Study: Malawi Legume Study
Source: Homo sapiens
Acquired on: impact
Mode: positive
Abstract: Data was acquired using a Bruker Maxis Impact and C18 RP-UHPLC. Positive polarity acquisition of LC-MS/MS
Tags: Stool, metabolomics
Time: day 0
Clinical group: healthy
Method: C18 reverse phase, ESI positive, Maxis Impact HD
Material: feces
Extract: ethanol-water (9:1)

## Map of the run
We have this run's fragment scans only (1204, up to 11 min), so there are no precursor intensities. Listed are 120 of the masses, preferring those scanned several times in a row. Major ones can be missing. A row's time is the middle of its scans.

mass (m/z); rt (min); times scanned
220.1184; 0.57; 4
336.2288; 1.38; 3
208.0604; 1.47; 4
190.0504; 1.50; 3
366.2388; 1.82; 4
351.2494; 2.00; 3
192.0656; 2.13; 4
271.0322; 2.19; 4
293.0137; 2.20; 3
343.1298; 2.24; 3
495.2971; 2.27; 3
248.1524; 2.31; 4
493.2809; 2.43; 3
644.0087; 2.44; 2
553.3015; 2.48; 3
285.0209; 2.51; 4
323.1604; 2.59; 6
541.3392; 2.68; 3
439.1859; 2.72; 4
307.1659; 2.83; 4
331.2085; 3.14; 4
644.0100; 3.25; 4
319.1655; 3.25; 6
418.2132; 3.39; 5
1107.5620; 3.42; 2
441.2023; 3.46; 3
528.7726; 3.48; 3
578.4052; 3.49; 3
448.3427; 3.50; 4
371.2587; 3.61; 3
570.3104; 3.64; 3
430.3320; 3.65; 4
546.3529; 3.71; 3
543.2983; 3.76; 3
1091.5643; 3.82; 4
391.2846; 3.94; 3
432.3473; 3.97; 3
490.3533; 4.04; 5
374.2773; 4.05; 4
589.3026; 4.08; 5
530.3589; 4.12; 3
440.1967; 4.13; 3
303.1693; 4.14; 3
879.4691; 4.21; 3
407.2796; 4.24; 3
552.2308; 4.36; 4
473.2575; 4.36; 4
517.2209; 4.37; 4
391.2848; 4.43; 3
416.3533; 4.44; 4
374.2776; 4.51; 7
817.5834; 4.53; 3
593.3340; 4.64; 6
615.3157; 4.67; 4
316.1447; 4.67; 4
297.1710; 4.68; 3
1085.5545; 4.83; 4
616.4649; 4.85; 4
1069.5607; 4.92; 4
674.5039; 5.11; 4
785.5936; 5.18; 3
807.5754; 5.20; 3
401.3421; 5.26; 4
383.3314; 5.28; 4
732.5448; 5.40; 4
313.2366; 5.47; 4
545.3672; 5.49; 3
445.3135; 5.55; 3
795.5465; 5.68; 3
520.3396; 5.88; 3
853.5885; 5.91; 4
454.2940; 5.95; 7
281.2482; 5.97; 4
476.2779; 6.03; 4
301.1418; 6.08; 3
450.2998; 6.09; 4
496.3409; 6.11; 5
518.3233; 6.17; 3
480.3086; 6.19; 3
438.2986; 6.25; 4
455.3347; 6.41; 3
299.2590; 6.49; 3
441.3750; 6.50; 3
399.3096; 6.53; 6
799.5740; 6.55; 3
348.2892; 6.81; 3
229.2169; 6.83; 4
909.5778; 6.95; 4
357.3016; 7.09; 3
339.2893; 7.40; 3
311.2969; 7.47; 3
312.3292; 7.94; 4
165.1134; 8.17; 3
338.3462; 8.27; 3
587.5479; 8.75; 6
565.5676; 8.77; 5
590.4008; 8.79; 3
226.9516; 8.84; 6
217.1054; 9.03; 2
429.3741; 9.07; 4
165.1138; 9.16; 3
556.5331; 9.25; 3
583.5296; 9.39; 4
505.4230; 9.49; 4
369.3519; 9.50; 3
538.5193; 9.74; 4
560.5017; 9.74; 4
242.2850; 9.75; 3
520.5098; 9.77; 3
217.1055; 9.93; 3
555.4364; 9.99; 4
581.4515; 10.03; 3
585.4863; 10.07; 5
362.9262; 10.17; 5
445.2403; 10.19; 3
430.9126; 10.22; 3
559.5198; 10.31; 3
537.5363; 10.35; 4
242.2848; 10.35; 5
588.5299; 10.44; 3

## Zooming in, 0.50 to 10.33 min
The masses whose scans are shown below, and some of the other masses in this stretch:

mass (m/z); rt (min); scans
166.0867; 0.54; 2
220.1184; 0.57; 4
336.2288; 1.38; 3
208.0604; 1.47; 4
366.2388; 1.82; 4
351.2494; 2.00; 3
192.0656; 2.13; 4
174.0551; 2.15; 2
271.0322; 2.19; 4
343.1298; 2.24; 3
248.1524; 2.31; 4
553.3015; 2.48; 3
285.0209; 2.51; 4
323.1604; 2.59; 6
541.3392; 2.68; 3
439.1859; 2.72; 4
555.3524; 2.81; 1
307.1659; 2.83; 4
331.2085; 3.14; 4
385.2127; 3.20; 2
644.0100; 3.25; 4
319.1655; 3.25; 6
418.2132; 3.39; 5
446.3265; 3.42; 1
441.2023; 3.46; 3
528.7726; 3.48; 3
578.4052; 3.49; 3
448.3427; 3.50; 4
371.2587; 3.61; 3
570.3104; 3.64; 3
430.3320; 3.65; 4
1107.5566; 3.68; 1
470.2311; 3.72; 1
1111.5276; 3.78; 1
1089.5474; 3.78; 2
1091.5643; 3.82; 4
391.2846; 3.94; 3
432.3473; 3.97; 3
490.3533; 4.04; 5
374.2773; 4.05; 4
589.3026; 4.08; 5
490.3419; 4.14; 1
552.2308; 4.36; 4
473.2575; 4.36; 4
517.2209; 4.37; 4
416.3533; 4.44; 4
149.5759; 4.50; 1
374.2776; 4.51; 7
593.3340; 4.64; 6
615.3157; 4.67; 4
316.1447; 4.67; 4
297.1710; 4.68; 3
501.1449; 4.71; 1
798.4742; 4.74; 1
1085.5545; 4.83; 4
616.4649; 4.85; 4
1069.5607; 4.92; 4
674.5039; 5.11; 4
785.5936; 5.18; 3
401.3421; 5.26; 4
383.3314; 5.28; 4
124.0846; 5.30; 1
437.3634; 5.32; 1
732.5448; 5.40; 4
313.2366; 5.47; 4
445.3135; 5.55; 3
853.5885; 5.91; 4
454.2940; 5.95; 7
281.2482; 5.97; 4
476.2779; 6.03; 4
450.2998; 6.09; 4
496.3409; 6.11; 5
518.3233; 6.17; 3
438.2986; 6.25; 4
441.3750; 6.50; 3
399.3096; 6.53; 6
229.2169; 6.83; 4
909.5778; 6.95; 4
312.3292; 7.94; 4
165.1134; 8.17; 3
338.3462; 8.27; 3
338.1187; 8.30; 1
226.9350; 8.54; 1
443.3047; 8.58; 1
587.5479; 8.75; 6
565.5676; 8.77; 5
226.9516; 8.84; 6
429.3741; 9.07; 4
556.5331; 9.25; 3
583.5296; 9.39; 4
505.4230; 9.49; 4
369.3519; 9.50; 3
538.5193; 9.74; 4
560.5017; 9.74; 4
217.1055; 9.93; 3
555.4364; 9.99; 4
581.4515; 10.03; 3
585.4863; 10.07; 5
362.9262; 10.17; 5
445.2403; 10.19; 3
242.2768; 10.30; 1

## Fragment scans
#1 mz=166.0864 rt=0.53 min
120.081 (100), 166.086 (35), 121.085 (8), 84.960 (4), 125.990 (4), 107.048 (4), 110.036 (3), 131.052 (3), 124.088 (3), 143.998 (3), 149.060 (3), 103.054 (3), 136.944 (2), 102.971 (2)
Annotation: Phenylalanine, C9H11NO2, [M+H]+, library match (level 2). SMILES NC(Cc1ccccc1)C(=O)O.
Fragment ions: 103.054: C8H7+ loss of CH5NO2 | 107.048: C7H7O+ loss of C2H5NO | 120.081: C8H10N+ loss of CH2O2 | 149.060: C9H9O2+ loss of NH3 | 166.086: precursor

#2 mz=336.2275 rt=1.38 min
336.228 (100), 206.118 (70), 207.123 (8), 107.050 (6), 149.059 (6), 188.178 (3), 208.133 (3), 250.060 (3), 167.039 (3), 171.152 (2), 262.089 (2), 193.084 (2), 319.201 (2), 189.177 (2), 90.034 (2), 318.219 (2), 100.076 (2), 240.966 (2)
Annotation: C18H30N3O3+; most likely C18H29N3O3 as [M+H]+. No structure assigned. Likely class: Phenols.
Fragment ions: 107.050: C7H7O+ | 149.059: C9H9O2+ | 206.118: C12H16NO2+ | 336.228: precursor
Structure candidates for C18H29N3O3 [M+H]+, most likely first: 0.22 CC(=O)NCCCCNCCCNC(=O)CCc1ccc(O)cc1 (in silico) | 0.78 not listed

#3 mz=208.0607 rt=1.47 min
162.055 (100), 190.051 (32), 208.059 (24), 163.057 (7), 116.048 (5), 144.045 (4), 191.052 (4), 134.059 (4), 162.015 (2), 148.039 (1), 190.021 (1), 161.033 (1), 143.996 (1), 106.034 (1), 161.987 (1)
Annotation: C10H10NO4+; most likely C10H9NO4 as [M+H]+. No structure assigned.
Fragment ions: 162.055: C9H8NO2+ loss of CH2O2 | 190.051: C10H8NO3+ loss of H2O | 208.059: precursor
Structure candidates for C10H9NO4 [M+H]+, most likely first: 0.08 2-(6-hydroxy-2-oxo-1,3-dihydroindol-3-yl)acetic acid, O=C(O)CC1C(=O)Nc2cc(O)ccc21 | 0.07 2-(7-hydroxy-2-oxo-1,3-dihydroindol-3-yl)acetic acid, O=C(O)CC1C(=O)Nc2c(O)cccc21 | 0.05 2-(5-hydroxy-2-oxo-1,3-dihydroindol-3-yl)acetic acid, O=C(O)CC1C(=O)Nc2ccc(O)cc21 (in silico) | 0.80 not listed

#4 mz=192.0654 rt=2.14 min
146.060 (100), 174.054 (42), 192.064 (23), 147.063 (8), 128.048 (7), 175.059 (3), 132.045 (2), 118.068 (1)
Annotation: Likely (2-oxo-2,3-dihydro-1H-indol-3-yl)acetic acid, O=C(O)CC1C(O)=Nc2ccccc21 (C10H9NO3, [M+H]+).
Fragment ions: 146.060: C9H8NO+ loss of CH2O2 | 174.054: C10H8NO2+ loss of H2O | 192.064: precursor
Structure candidates for C10H9NO3 [M+H]+, most likely first: 0.78 (2-oxo-2,3-dihydro-1H-indol-3-yl)acetic acid, O=C(O)CC1C(O)=Nc2ccccc21 | 0.03 4-hydroxy-1,2-dihydroquinoline-2-carboxylic acid, O=C(O)C1C=C(O)c2ccccc2N1 | 0.19 not listed

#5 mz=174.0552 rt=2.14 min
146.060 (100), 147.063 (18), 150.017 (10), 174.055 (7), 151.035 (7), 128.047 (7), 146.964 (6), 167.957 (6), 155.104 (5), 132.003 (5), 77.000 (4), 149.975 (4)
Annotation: Appears at about the same time as scan 4, and together they fit one molecule, C10H9NO3, as [M+H]+ there and [M+H-H2O]+ here. The ion is then C10H8NO2+.
Fragment ions: 146.060: C9H8NO+ loss of CO | 174.055: precursor
Structure candidates for C10H7NO2 [M+H]+, most likely first: 0.47 2-quinolinecarboxylic acid, O=C(O)c1ccc2ccccc2n1 | 0.53 not listed

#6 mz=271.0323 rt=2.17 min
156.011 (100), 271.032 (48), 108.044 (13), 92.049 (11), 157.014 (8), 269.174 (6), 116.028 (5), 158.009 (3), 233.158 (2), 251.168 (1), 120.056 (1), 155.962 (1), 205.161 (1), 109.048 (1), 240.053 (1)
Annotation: Neutral formula C9H10N4O2S2 ([M+H]+); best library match sulfamethizole, SMILES Cc1nnc(NS(=O)(=O)c2ccc(N)cc2)s1.
Fragment ions: 92.049: C6H6N+ from *c1ccc(N)cc1 | 108.044: C6H6NO+ | 116.028: C3H6N3S+ | 156.011: C6H6NO2S+ from *S(=O)(=O)c1ccc(N)cc1 | 158.009: C6H8NS2+ | 271.032: precursor

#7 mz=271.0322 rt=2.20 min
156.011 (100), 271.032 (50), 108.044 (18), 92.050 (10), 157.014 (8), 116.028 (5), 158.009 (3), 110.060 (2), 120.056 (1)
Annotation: Level 2: sulfamethizole | C9H10N4O2S2 | [M+H]+ | Cc1nnc(NS(=O)(=O)c2ccc(N)cc2)s1.
Fragment ions: 92.050: C6H6N+ from *c1ccc(N)cc1 | 108.044: C6H6NO+ | 116.028: C3H6N3S+ | 156.011: C6H6NO2S+ from *S(=O)(=O)c1ccc(N)cc1 | 158.009: C6H8NS2+ | 271.032: precursor

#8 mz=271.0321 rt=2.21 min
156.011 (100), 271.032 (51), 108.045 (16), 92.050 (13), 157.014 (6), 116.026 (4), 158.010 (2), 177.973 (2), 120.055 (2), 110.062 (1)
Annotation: Putatively sulfamethizole (C9H10N4O2S2, [M+H]+): Cc1nnc(NS(=O)(=O)c2ccc(N)cc2)s1.
Fragment ions: 92.050: C6H6N+ from *c1ccc(N)cc1 | 108.045: C6H6NO+ | 156.011: C6H6NO2S+ from *S(=O)(=O)c1ccc(N)cc1 | 158.010: C6H8NS2+ | 271.032: precursor

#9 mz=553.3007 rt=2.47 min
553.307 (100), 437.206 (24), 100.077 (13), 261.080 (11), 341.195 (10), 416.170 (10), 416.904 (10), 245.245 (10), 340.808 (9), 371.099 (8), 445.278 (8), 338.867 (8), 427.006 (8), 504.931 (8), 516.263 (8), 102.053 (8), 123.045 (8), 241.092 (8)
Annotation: By mass alone: 123.045 C7H7O2+, 100.077 C5H10NO+.

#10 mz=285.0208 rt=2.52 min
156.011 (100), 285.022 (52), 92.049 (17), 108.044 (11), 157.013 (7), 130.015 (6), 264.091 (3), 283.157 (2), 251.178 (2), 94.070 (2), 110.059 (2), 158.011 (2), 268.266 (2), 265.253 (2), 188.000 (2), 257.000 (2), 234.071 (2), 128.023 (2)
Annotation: C10H9ClN4O2S, [M+H]+: Sulfachloropyridazine or an isomer (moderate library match). Nc1ccc(S(=O)(=O)Nc2ccc(Cl)nn2)cc1 Ambiguous: Sulfaclozine (Nc1ccc(S(=O)(=O)Nc2cncc(Cl)n2)cc1) fits too.
Fragment ions: 92.049: C6H6N+ | 108.044: C6H6NO+ | 110.059: C6H8NO+ | 156.011: C6H6NO2S+ | 285.022: precursor

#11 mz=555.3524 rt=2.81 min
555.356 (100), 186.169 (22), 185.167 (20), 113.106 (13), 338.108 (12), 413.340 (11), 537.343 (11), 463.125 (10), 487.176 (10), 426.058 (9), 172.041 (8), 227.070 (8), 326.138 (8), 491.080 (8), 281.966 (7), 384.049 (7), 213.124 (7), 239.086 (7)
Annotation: Precursor loses H2O to 537.343. By mass alone: 113.106 C6H13N2+.

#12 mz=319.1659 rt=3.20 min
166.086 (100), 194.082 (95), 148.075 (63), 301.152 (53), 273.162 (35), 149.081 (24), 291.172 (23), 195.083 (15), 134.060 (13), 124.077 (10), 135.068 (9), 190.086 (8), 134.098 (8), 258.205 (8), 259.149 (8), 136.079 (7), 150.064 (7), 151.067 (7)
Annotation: C17H23N2O4+; most likely C17H22N2O4 as [M+H]+. No structure assigned.
Fragment ions: 134.060: C8H8NO+ | 148.075: C9H10NO+ | 166.086: C9H12NO2+ | 190.086: C11H12NO2+ | 194.082: C10H12NO3+ | 291.172: C16H23N2O3+ loss of CO

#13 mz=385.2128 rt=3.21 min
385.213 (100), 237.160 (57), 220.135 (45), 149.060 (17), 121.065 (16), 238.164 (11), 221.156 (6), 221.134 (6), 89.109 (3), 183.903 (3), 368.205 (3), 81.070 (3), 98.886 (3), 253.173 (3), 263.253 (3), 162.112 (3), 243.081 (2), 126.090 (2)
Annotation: The ion is C22H29N2O4+.
Fragment ions: 81.070: C6H9+ | 121.065: C8H9O+ | 149.060: C9H9O2+ | 162.112: C7H16NO3+ | 220.135: C13H18NO2+ | 221.134: C17H17+ | 237.160: C13H21N2O2+ | 385.213: precursor

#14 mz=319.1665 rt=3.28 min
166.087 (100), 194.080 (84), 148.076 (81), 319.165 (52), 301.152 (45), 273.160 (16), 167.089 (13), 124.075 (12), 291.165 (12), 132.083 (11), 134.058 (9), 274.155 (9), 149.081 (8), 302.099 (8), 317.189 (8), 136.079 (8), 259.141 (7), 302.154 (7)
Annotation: C17H23N2O4+; most likely C17H22N2O4 as [M+H]+. No structure assigned.
Fragment ions: 124.075: C7H10NO+ | 148.076: C9H10NO+ | 166.087: C9H12NO2+ | 194.080: C10H12NO3+ | 273.160: C16H21N2O2+ loss of CH2O2 | 319.165: precursor

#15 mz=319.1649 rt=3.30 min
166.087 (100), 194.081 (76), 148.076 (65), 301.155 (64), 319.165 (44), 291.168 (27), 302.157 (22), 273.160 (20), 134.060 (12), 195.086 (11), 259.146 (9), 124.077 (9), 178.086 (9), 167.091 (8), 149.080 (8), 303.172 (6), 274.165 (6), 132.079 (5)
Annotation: C17H23N2O4+; most likely C17H22N2O4 as [M+H]+. No structure assigned.
Fragment ions: 134.060: C8H8NO+ | 148.076: C9H10NO+ | 166.087: C9H12NO2+ | 178.086: C10H12NO2+ | 194.081: C10H12NO3+ | 273.160: C16H21N2O2+ loss of CH2O2 | 301.155: C17H21N2O3+ loss of H2O | 319.165: precursor

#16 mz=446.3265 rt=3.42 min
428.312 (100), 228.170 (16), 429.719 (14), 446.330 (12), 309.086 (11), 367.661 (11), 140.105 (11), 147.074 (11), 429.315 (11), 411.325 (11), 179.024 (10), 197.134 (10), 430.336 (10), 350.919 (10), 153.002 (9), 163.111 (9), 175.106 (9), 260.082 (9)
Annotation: Tentative composition C27H44NO4+.

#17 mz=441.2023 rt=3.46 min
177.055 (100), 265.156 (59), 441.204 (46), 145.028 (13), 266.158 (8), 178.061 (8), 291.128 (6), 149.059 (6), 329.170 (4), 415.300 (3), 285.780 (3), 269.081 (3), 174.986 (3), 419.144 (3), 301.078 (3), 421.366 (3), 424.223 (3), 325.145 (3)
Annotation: [M+H]+ of C24H28N2O6. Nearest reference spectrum Diferuloyl putrescine, COc1cc(C=CC(=O)NCCCCNC(=O)C=Cc2ccc(O)c(OC)c2)ccc1O; the fit is partial, so an isomer is as likely.
Fragment ions: 145.028: C9H5O2+ | 149.059: C9H9O2+ | 177.055: C10H9O3+ | 265.156: C14H21N2O3+ | 441.204: precursor

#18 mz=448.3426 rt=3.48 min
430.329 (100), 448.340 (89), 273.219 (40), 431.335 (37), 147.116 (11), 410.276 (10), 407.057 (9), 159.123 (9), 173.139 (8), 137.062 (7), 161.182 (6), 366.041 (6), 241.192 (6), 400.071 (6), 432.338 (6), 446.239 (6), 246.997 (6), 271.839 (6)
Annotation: The ion is C27H46NO4+.
Fragment ions: 147.116: C11H15+ | 430.329: C27H44NO3+ loss of H2O | 448.340: precursor

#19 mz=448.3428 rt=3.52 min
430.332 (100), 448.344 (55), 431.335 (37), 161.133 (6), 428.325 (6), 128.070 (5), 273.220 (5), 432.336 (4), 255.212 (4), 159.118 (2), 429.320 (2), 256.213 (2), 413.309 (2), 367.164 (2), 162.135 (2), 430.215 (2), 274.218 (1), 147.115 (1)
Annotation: The ion is C27H46NO4+.
Fragment ions: 128.070: C6H10NO2+ | 161.133: C12H17+ | 273.220: C19H29O+ | 430.332: C27H44NO3+ loss of H2O | 448.344: precursor

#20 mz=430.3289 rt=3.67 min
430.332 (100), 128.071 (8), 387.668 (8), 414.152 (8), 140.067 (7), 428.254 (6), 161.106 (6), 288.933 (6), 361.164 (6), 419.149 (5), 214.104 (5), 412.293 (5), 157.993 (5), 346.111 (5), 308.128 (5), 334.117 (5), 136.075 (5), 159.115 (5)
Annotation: Tentative composition C27H44NO3+. This scan alone may not settle the call.

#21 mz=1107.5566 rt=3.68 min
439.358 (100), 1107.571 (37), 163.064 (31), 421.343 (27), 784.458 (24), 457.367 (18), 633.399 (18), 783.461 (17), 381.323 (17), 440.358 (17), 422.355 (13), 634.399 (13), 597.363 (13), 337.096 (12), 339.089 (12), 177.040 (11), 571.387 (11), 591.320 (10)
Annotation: [M+H]+ of C53H86O24; probably Soyasaponin A2, CC1(C)CC2C3=CCC4C5(C)CCC(OC6OC(C(=O)O)C(O)C(O)C6OC6OC(CO)C(O)C(O)C6O)C(C)(CO)C5CCC4(C)C3(C)CCC2(C)C(OC2OCC(O)C(OC3OC(CO)C(O)C(O)C3O)C2O)C1O or a near isomer.
Fragment ions: 177.040: C6H9O6+ | 337.096: C9H21O13+ | 422.355: C30H46O+• | 439.358: C30H47O2+ | 457.367: C30H49O3+ | 633.399: C36H57O9+ | 783.461: C34H71O19+ | 784.458: C41H68O14+• | 1107.571: precursor
Structure candidates for C53H86O24 [M+H]+, most likely first: 0.43 Soyasaponin A2, CC1(C)CC2C3=CCC4C5(C)CCC(OC6OC(C(=O)O)C(O)C(O)C6OC6OC(CO)C(O)C(O)C6O)C(C)(CO)C5CCC4(C)C3(C)CCC2(C)C(OC2OCC(O)C(OC3OC(CO)C(O)C(O)C3O)C2O)C1O | 0.12 CC1(C)CC(O)C2(CO)C(O)CC3(C)C(=CCC4C5(C)CCC(OC6OC(C(=O)O)C(O)C(OC7OCC(O)C(O)C7OC7OC(CO)C(O)C(O)C7O)C6OC6OC(CO)C(O)C(O)C6O)C(C)(C)C5CCC43C)C2C1 | 0.05 CC1(C)CC2C3=CCC4C5(C)CCC(OC6OC(C(=O)O)C(O)C(O)C6OC6OC(CO)C(O)C(O)C6OC6OC(CO)C(O)C(O)C6O)C(C)(CO)C5CCC4(C)C3(C)CCC2(C)C(OC2OCC(O)C(O)C2O)C1O | 0.03 CC1(C)CCC2(CO)C(C1)C1=CCC3C4(C)CCC(OC5OC(C(=O)O)C(O)C(OC6OCC(O)C(O)C6OC6OC(CO)C(O)C(O)C6O)C5OC5OC(CO)C(O)C(O)C5O)C(C)(C)C4CCC3(C)C1(C)C(O)C2O | 0.37 not listed

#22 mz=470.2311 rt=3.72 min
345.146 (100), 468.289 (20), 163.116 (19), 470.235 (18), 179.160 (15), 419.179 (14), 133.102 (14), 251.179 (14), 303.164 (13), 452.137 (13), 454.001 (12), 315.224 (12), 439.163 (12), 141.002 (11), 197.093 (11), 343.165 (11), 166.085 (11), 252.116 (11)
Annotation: By mass alone: 133.102 C10H13+.

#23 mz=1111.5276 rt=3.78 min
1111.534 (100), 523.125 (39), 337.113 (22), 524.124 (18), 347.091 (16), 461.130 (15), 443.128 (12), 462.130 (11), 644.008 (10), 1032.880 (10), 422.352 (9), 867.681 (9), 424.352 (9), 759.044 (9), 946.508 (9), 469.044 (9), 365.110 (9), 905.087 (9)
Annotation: Tentative composition C53H84NaO23+. Another ion of the same compound would help confirm this.
Fragment ions: 337.113: C13H21O10+ | 365.110: C14H21O11+ | 1111.534: precursor

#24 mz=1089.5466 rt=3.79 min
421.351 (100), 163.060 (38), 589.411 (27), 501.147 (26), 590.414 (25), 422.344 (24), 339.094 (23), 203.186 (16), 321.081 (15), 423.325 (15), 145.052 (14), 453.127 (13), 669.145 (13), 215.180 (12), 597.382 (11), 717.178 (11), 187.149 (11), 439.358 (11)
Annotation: Tentative composition C53H85O23+.
Fragment ions: 163.060: C6H11O5+ | 187.149: C14H19+ | 215.180: C16H23+ | 321.081: C12H17O10+ | 339.094: C12H19O11+ | 421.351: C23H49O6+ | 423.325: C29H43O2+ | 439.358: C30H47O2+
Structure candidates, most likely first: 0.14 Kalopanax-Saponin F, CC1(C)CCC2(C(=O)OC3OC(CO)C(O)C(O)C3O)CCC3(C)C(=CCC4C5(C)CCC(OC6OC(C(=O)O)C(O)C(OC7OC(CO)C(O)C(O)C7O)C6OC6OCC(O)C(O)C6O)C(C)(C)C5CCC43C)C2C1 as [M+H]+ | 0.08 Soyasaponin A2, CC1(C)CC2C3=CCC4C5(C)CCC(OC6OC(C(=O)O)C(O)C(O)C6OC6OC(CO)C(O)C(O)C6O)C(C)(CO)C5CCC4(C)C3(C)CCC2(C)C(OC2OCC(O)C(OC3OC(CO)C(O)C(O)C3O)C2O)C1O as [M+H-H2O]+ | 0.08 CC1(C)CCC2(C(=O)OC3OC(CO)C(O)C(O)C3O)CCC3(C)C(=CCC4C5(C)CCC(OC6OC(C(=O)O)C(O)C(OC7OCC(O)C(O)C7O)C6OC6OC(CO)C(O)C(O)C6O)C(C)(C)C5CCC43C)C2C1 as [M+H]+ | 0.06 Stipuleanoside r2, CC1(C)CCC2(C(=O)OC3OC(CO)C(O)C(O)C3O)CCC3(C)C(=CCC4C5(C)CCC(OC6OC(C(=O)O)C(OC7OC(CO)C(O)C7O)C(OC7OC(CO)C(O)C(O)C7O)C6O)C(C)(C)C5CCC43C)C2C1 as [M+H]+ | 0.64 not listed

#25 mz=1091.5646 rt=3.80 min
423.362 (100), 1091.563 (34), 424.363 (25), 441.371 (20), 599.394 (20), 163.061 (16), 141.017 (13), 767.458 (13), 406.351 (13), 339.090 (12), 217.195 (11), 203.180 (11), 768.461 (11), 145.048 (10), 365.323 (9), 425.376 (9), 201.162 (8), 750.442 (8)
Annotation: C53H87O23+; most likely C53H86O23 as [M+H]+. No structure assigned.
Fragment ions: 203.180: C15H23+ | 217.195: C16H25+ | 365.323: C27H41+ | 423.362: C30H47O+ | 425.376: C30H49O+ | 441.371: C30H49O2+ | 767.458: C41H67O13+ | 768.461: C41H68O13+• | 1091.563: precursor
Structure candidates for C53H86O23 [M+H]+, most likely first: 0.09 CC1(C)CC(OC2OCC(O)C(O)C2O)C2(C)CCC3(C)C(=CCC4C5(C)CCC(OC6OC(C(=O)O)C(O)C(O)C6OC6OC(CO)C(O)C(O)C6OC6OC(CO)C(O)C(O)C6O)C(C)(CO)C5CCC43C)C2C1 (in silico) | 0.08 CC1(C)CC2C3=CCC4C5(C)CCC(OC6OC(C(=O)O)C(O)C(O)C6OC6OC(CO)C(O)C(O)C6OC6OC(CO)C(O)C(O)C6O)C(C)(CO)C5CCC4(C)C3(C)CCC2(C)CC1OC1OCC(O)C(O)C1O | 0.83 not listed

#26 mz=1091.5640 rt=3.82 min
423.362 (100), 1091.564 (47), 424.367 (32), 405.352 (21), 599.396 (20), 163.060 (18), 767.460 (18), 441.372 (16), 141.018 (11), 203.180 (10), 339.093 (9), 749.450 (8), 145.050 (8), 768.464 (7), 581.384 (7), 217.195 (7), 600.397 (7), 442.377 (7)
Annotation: C53H87O23+; most likely C53H86O23 as [M+H]+. No structure assigned.
Fragment ions: 141.018: C6H5O4+ | 145.050: C6H9O4+ | 163.060: C6H11O5+ | 203.180: C15H23+ | 217.195: C16H25+ | 339.093: C12H19O11+ | 405.352: C30H45+ | 423.362: C30H47O+ | 441.372: C30H49O2+ | 767.460: C41H67O13+ | 1091.564: precursor
Structure candidates for C53H86O23 [M+H]+, most likely first: 0.09 CC1(C)CC(OC2OCC(O)C(O)C2O)C2(C)CCC3(C)C(=CCC4C5(C)CCC(OC6OC(C(=O)O)C(O)C(O)C6OC6OC(CO)C(O)C(O)C6OC6OC(CO)C(O)C(O)C6O)C(C)(CO)C5CCC43C)C2C1 (in silico) | 0.08 CC1(C)CC2C3=CCC4C5(C)CCC(OC6OC(C(=O)O)C(O)C(O)C6OC6OC(CO)C(O)C(O)C6OC6OC(CO)C(O)C(O)C6O)C(C)(CO)C5CCC4(C)C3(C)CCC2(C)CC1OC1OCC(O)C(O)C1O | 0.83 not listed

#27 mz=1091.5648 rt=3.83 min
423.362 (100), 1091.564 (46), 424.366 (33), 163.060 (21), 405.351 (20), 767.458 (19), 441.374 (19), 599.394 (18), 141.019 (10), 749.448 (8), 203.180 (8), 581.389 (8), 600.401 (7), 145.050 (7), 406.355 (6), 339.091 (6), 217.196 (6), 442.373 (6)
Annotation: C53H87O23+; most likely C53H86O23 as [M+H]+. No structure assigned.
Fragment ions: 141.019: C6H5O4+ | 145.050: C6H9O4+ | 163.060: C6H11O5+ | 203.180: C15H23+ | 217.196: C16H25+ | 339.091: C12H19O11+ | 405.351: C30H45+ | 423.362: C30H47O+ | 441.374: C30H49O2+ | 749.448: C41H65O12+ | 767.458: C41H67O13+ | 1091.564: precursor
Structure candidates for C53H86O23 [M+H]+, most likely first: 0.09 CC1(C)CC(OC2OCC(O)C(O)C2O)C2(C)CCC3(C)C(=CCC4C5(C)CCC(OC6OC(C(=O)O)C(O)C(O)C6OC6OC(CO)C(O)C(O)C6OC6OC(CO)C(O)C(O)C6O)C(C)(CO)C5CCC43C)C2C1 (in silico) | 0.08 CC1(C)CC2C3=CCC4C5(C)CCC(OC6OC(C(=O)O)C(O)C(O)C6OC6OC(CO)C(O)C(O)C6OC6OC(CO)C(O)C(O)C6O)C(C)(CO)C5CCC4(C)C3(C)CCC2(C)CC1OC1OCC(O)C(O)C1O | 0.83 not listed

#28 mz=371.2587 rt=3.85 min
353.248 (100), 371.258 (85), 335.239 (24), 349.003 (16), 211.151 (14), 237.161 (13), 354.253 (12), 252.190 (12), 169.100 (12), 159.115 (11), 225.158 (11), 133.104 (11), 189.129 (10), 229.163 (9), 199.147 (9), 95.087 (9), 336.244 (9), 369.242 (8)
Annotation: The ion is C24H35O3+.
Fragment ions: 335.239: C24H31O+ loss of 2 H2O | 353.248: C24H33O2+ loss of H2O | 371.258: precursor

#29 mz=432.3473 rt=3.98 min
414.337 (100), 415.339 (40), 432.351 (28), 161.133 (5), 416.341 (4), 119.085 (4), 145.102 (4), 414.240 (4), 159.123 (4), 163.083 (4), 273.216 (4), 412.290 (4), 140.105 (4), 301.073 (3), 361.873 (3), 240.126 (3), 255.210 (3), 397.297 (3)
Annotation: The ion is C27H46NO3+.
Fragment ions: 119.085: C9H11+ | 145.102: C11H13+ | 161.133: C12H17+ | 414.337: C27H44NO2+ loss of H2O | 432.351: precursor

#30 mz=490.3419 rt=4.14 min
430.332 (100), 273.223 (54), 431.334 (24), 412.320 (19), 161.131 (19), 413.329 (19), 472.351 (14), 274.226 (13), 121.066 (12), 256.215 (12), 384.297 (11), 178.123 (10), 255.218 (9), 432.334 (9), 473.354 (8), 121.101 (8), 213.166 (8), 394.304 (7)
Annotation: By mass alone: 121.101 C9H13+, 121.066 C8H9O+.

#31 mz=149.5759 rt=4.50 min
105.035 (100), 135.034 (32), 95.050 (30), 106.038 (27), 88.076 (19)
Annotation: Not annotated.

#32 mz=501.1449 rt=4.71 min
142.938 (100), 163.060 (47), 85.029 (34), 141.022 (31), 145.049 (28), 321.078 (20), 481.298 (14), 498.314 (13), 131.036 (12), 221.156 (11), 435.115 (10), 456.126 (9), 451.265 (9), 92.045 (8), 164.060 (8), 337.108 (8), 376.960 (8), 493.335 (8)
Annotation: Tentative composition C18H29O16+. Much of the strong signal is not assigned to this ion.

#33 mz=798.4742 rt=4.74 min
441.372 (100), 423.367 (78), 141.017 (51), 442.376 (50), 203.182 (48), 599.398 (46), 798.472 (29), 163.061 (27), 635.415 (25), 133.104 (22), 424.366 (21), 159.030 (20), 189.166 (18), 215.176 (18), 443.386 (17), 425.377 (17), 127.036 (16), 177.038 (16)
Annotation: The ion is C42H69O14+. What was isolated is the M+1 isotope of that ion.

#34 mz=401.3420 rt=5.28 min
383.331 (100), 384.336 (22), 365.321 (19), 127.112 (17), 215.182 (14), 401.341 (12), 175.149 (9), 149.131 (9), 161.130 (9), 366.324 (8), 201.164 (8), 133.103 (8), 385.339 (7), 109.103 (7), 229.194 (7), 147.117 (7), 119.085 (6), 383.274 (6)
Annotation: The ion is C27H45O2+. This scan alone may not settle the call.
Fragment ions: 119.085: C9H11+ | 127.112: C8H15O+ | 147.117: C11H15+ | 201.164: C15H21+ | 365.321: C27H41+ loss of 2 H2O | 383.331: C27H43O+ loss of H2O | 401.341: precursor
Structure candidates for C27H44O2 [M+H]+, most likely first: 0.05 CC(C)C(=O)CCC(C)C1CCC2C3C=CC4CC(O)CCC4(C)C3CCC12C (in silico) | 0.05 CCCC(=O)CCC(C)C1CCC2C3CC=C4CC(O)CCC4(C)C3CCC12C | 0.04 CC(C)C(=O)CCC(C)C1CCC2C3CC=C4CCCC(O)C4(C)C3CCC12C | 0.86 not listed

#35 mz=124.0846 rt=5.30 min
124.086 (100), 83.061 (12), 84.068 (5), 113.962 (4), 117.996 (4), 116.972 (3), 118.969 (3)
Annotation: Tentative composition C4H11N3Na+. This scan alone may not settle the call.
Fragment ions: 83.061: C4H7N2+ | 124.086: precursor

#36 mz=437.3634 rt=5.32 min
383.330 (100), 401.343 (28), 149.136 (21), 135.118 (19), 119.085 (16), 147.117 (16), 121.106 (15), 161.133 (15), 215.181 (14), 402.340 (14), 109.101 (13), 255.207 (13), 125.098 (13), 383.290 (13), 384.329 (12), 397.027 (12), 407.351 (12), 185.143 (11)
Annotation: Tentatively 5beta-cholestane-3alpha,7alpha,12alpha,26-tetrol, CC(CO)CCCC(C)C1CCC2C3C(O)CC4CC(O)CCC4(C)C3CC(O)C12C or a related isomer (C27H48O4, [M+H]+).

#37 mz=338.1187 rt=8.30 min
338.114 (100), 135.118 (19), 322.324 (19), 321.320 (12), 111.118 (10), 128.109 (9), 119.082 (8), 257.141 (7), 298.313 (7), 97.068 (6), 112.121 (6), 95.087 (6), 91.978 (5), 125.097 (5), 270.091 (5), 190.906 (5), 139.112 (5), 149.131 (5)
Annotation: By mass alone: 125.097 C8H13O+.

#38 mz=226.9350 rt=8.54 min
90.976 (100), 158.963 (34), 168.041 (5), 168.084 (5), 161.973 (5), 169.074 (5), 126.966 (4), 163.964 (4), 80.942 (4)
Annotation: Ranked ion formulas (unconfirmed): C3H4N2O4PS2+, score 0.10.

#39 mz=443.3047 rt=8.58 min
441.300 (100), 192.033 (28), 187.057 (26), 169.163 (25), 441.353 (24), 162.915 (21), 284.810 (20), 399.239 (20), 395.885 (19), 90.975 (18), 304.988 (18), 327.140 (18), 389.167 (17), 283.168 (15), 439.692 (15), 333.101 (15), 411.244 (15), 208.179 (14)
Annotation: Unassigned.

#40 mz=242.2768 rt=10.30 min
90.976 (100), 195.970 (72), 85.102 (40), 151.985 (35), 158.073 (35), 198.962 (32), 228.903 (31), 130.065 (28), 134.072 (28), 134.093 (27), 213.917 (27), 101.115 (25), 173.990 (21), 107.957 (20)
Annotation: Not annotated.

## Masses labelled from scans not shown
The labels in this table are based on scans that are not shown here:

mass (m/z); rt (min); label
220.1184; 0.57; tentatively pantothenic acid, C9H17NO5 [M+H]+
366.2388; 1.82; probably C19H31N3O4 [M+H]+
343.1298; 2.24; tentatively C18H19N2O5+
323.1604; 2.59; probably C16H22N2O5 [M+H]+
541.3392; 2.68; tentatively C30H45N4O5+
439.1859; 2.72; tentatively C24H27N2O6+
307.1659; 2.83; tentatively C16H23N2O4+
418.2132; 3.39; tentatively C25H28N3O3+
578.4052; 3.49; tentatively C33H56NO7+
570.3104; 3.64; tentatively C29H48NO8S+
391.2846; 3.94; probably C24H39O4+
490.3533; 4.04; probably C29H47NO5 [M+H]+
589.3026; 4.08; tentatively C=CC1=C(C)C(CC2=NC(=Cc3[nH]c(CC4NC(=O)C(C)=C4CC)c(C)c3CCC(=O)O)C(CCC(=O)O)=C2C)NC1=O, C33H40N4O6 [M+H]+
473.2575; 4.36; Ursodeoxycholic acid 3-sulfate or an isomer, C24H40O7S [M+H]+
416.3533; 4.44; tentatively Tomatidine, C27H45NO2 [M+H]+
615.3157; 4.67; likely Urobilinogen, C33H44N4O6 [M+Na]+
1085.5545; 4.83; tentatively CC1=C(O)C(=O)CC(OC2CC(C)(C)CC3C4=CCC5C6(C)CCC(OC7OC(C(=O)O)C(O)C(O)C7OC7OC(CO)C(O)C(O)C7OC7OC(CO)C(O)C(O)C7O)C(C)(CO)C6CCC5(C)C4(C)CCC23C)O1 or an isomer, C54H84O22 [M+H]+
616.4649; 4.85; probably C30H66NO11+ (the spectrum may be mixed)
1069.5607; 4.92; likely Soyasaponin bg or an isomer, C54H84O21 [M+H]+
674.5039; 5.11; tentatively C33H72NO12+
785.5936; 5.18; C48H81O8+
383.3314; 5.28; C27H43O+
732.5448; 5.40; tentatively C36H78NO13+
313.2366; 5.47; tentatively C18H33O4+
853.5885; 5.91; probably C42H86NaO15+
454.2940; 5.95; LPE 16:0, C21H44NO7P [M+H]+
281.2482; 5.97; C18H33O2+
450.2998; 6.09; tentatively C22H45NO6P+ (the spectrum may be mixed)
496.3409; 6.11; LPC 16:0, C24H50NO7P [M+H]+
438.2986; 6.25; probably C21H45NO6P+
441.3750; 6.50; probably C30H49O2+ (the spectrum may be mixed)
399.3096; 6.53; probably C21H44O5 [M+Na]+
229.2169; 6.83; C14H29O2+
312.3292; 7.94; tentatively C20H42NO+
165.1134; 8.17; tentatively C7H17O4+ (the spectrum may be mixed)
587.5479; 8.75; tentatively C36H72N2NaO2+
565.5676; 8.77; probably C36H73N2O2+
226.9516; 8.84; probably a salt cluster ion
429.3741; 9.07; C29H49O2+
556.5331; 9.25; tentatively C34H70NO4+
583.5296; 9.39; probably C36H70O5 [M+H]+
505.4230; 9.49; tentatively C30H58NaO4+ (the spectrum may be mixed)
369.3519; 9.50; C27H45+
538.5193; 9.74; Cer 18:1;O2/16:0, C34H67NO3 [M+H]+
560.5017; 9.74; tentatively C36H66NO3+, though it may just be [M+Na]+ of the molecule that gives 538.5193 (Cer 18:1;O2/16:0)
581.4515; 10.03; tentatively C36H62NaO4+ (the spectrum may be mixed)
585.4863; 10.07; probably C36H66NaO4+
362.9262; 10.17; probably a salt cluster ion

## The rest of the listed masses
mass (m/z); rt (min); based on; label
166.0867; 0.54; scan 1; putatively Phenylalanine, C9H11NO2 [M+H]+
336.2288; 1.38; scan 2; probably C18H29N3O3 [M+H]+
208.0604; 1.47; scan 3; probably C10H9NO4 [M+H]+
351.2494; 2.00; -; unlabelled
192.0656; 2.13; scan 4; likely (2-oxo-2,3-dihydro-1H-indol-3-yl)acetic acid, C10H9NO3 [M+H]+
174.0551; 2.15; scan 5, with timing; probably [M+H-H2O]+ of the molecule that gives 192.0656 (likely (2-oxo-2,3-dihydro-1H-indol-3-yl)acetic acid)
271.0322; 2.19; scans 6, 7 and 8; putatively sulfamethizole, C9H10N4O2S2 [M+H]+, often an added standard
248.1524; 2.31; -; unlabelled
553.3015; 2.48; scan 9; unlabelled
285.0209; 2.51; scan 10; tentatively Sulfachloropyridazine or an isomer, C10H9ClN4O2S [M+H]+, often an added standard
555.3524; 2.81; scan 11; unlabelled
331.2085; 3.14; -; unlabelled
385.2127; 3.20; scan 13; C22H29N2O4+
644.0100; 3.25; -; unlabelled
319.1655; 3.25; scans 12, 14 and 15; probably C17H22N2O4 [M+H]+
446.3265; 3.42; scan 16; tentatively C27H44NO4+
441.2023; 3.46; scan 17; tentatively Diferuloyl putrescine or an isomer, C24H28N2O6 [M+H]+
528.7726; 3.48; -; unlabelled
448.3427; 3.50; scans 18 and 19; C27H46NO4+
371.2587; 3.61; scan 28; C24H35O3+
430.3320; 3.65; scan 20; tentatively C27H44NO3+
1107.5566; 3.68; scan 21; likely Soyasaponin A2 or an isomer, C53H86O24 [M+H]+
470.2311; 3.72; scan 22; unlabelled
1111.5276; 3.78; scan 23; tentatively C53H84NaO23+
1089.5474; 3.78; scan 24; tentatively C53H85O23+
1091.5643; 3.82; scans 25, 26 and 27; probably C53H86O23 [M+H]+
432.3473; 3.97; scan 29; C27H46NO3+
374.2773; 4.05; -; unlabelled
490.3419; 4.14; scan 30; unlabelled
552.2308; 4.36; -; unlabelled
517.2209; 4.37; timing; probably [M+2Na-H]+ of the molecule that gives 473.2575 (Ursodeoxycholic acid 3-sulfate or an isomer)
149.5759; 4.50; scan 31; unlabelled
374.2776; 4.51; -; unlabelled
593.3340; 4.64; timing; probably [M+H]+ of the molecule that gives 615.3157 (likely Urobilinogen)
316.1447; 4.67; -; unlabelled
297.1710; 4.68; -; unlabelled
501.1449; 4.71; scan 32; tentatively C18H29O16+ (the spectrum may be mixed)
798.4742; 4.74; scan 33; perhaps an isotope peak of C42H69O14+
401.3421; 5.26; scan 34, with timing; probably [M+H-2H2O]+ of the molecule that gives 437.3634 (C27H48O4)
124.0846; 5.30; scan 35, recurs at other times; tentatively C4H11N3Na+ (perhaps background, or a peak's tail)
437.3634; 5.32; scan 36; tentatively 5beta-cholestane-3alpha,7alpha,12alpha,26-tetrol or an isomer, C27H48O4 [M+H]+
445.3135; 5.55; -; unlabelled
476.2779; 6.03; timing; probably [M+Na]+ of the molecule that gives 454.2940 (LPE 16:0)
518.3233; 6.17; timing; probably [M+Na]+ of the molecule that gives 496.3409 (LPC 16:0)
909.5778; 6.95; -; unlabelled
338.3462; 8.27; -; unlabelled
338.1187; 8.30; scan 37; unlabelled
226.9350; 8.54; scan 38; unlabelled
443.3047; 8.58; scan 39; unlabelled
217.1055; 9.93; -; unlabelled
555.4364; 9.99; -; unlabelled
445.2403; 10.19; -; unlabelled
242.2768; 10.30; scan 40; unlabelled

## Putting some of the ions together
- At 2.13 min, 2 masses probably come from one molecule, likely (2-oxo-2,3-dihydro-1H-indol-3-yl)acetic acid (C10H9NO3): 192.0656 [M+H]+ and 174.0551 [M+H-H2O]+.
- At 4.36 min, 2 masses probably come from one molecule, Ursodeoxycholic acid 3-sulfate or an isomer (C24H40O7S): 473.2575 [M+H]+ and 517.2209 [M+2Na-H]+.
- At 4.67 min, 2 masses probably come from one molecule, likely Urobilinogen (C33H44N4O6): 615.3157 [M+Na]+ and 593.3340 [M+H]+.
- At 5.32 min, 2 masses probably come from one molecule, tentatively 5beta-cholestane-3alpha,7alpha,12alpha,26-tetrol or an isomer (C27H48O4): 437.3634 [M+H]+ and 401.3421 [M+H-2H2O]+.
- At 5.95 min, 2 masses probably come from one molecule, LPE 16:0 (C21H44NO7P): 454.2940 [M+H]+ and 476.2779 [M+Na]+.
- At 6.11 min, 2 masses probably come from one molecule, LPC 16:0 (C24H50NO7P): 496.3409 [M+H]+ and 518.3233 [M+Na]+.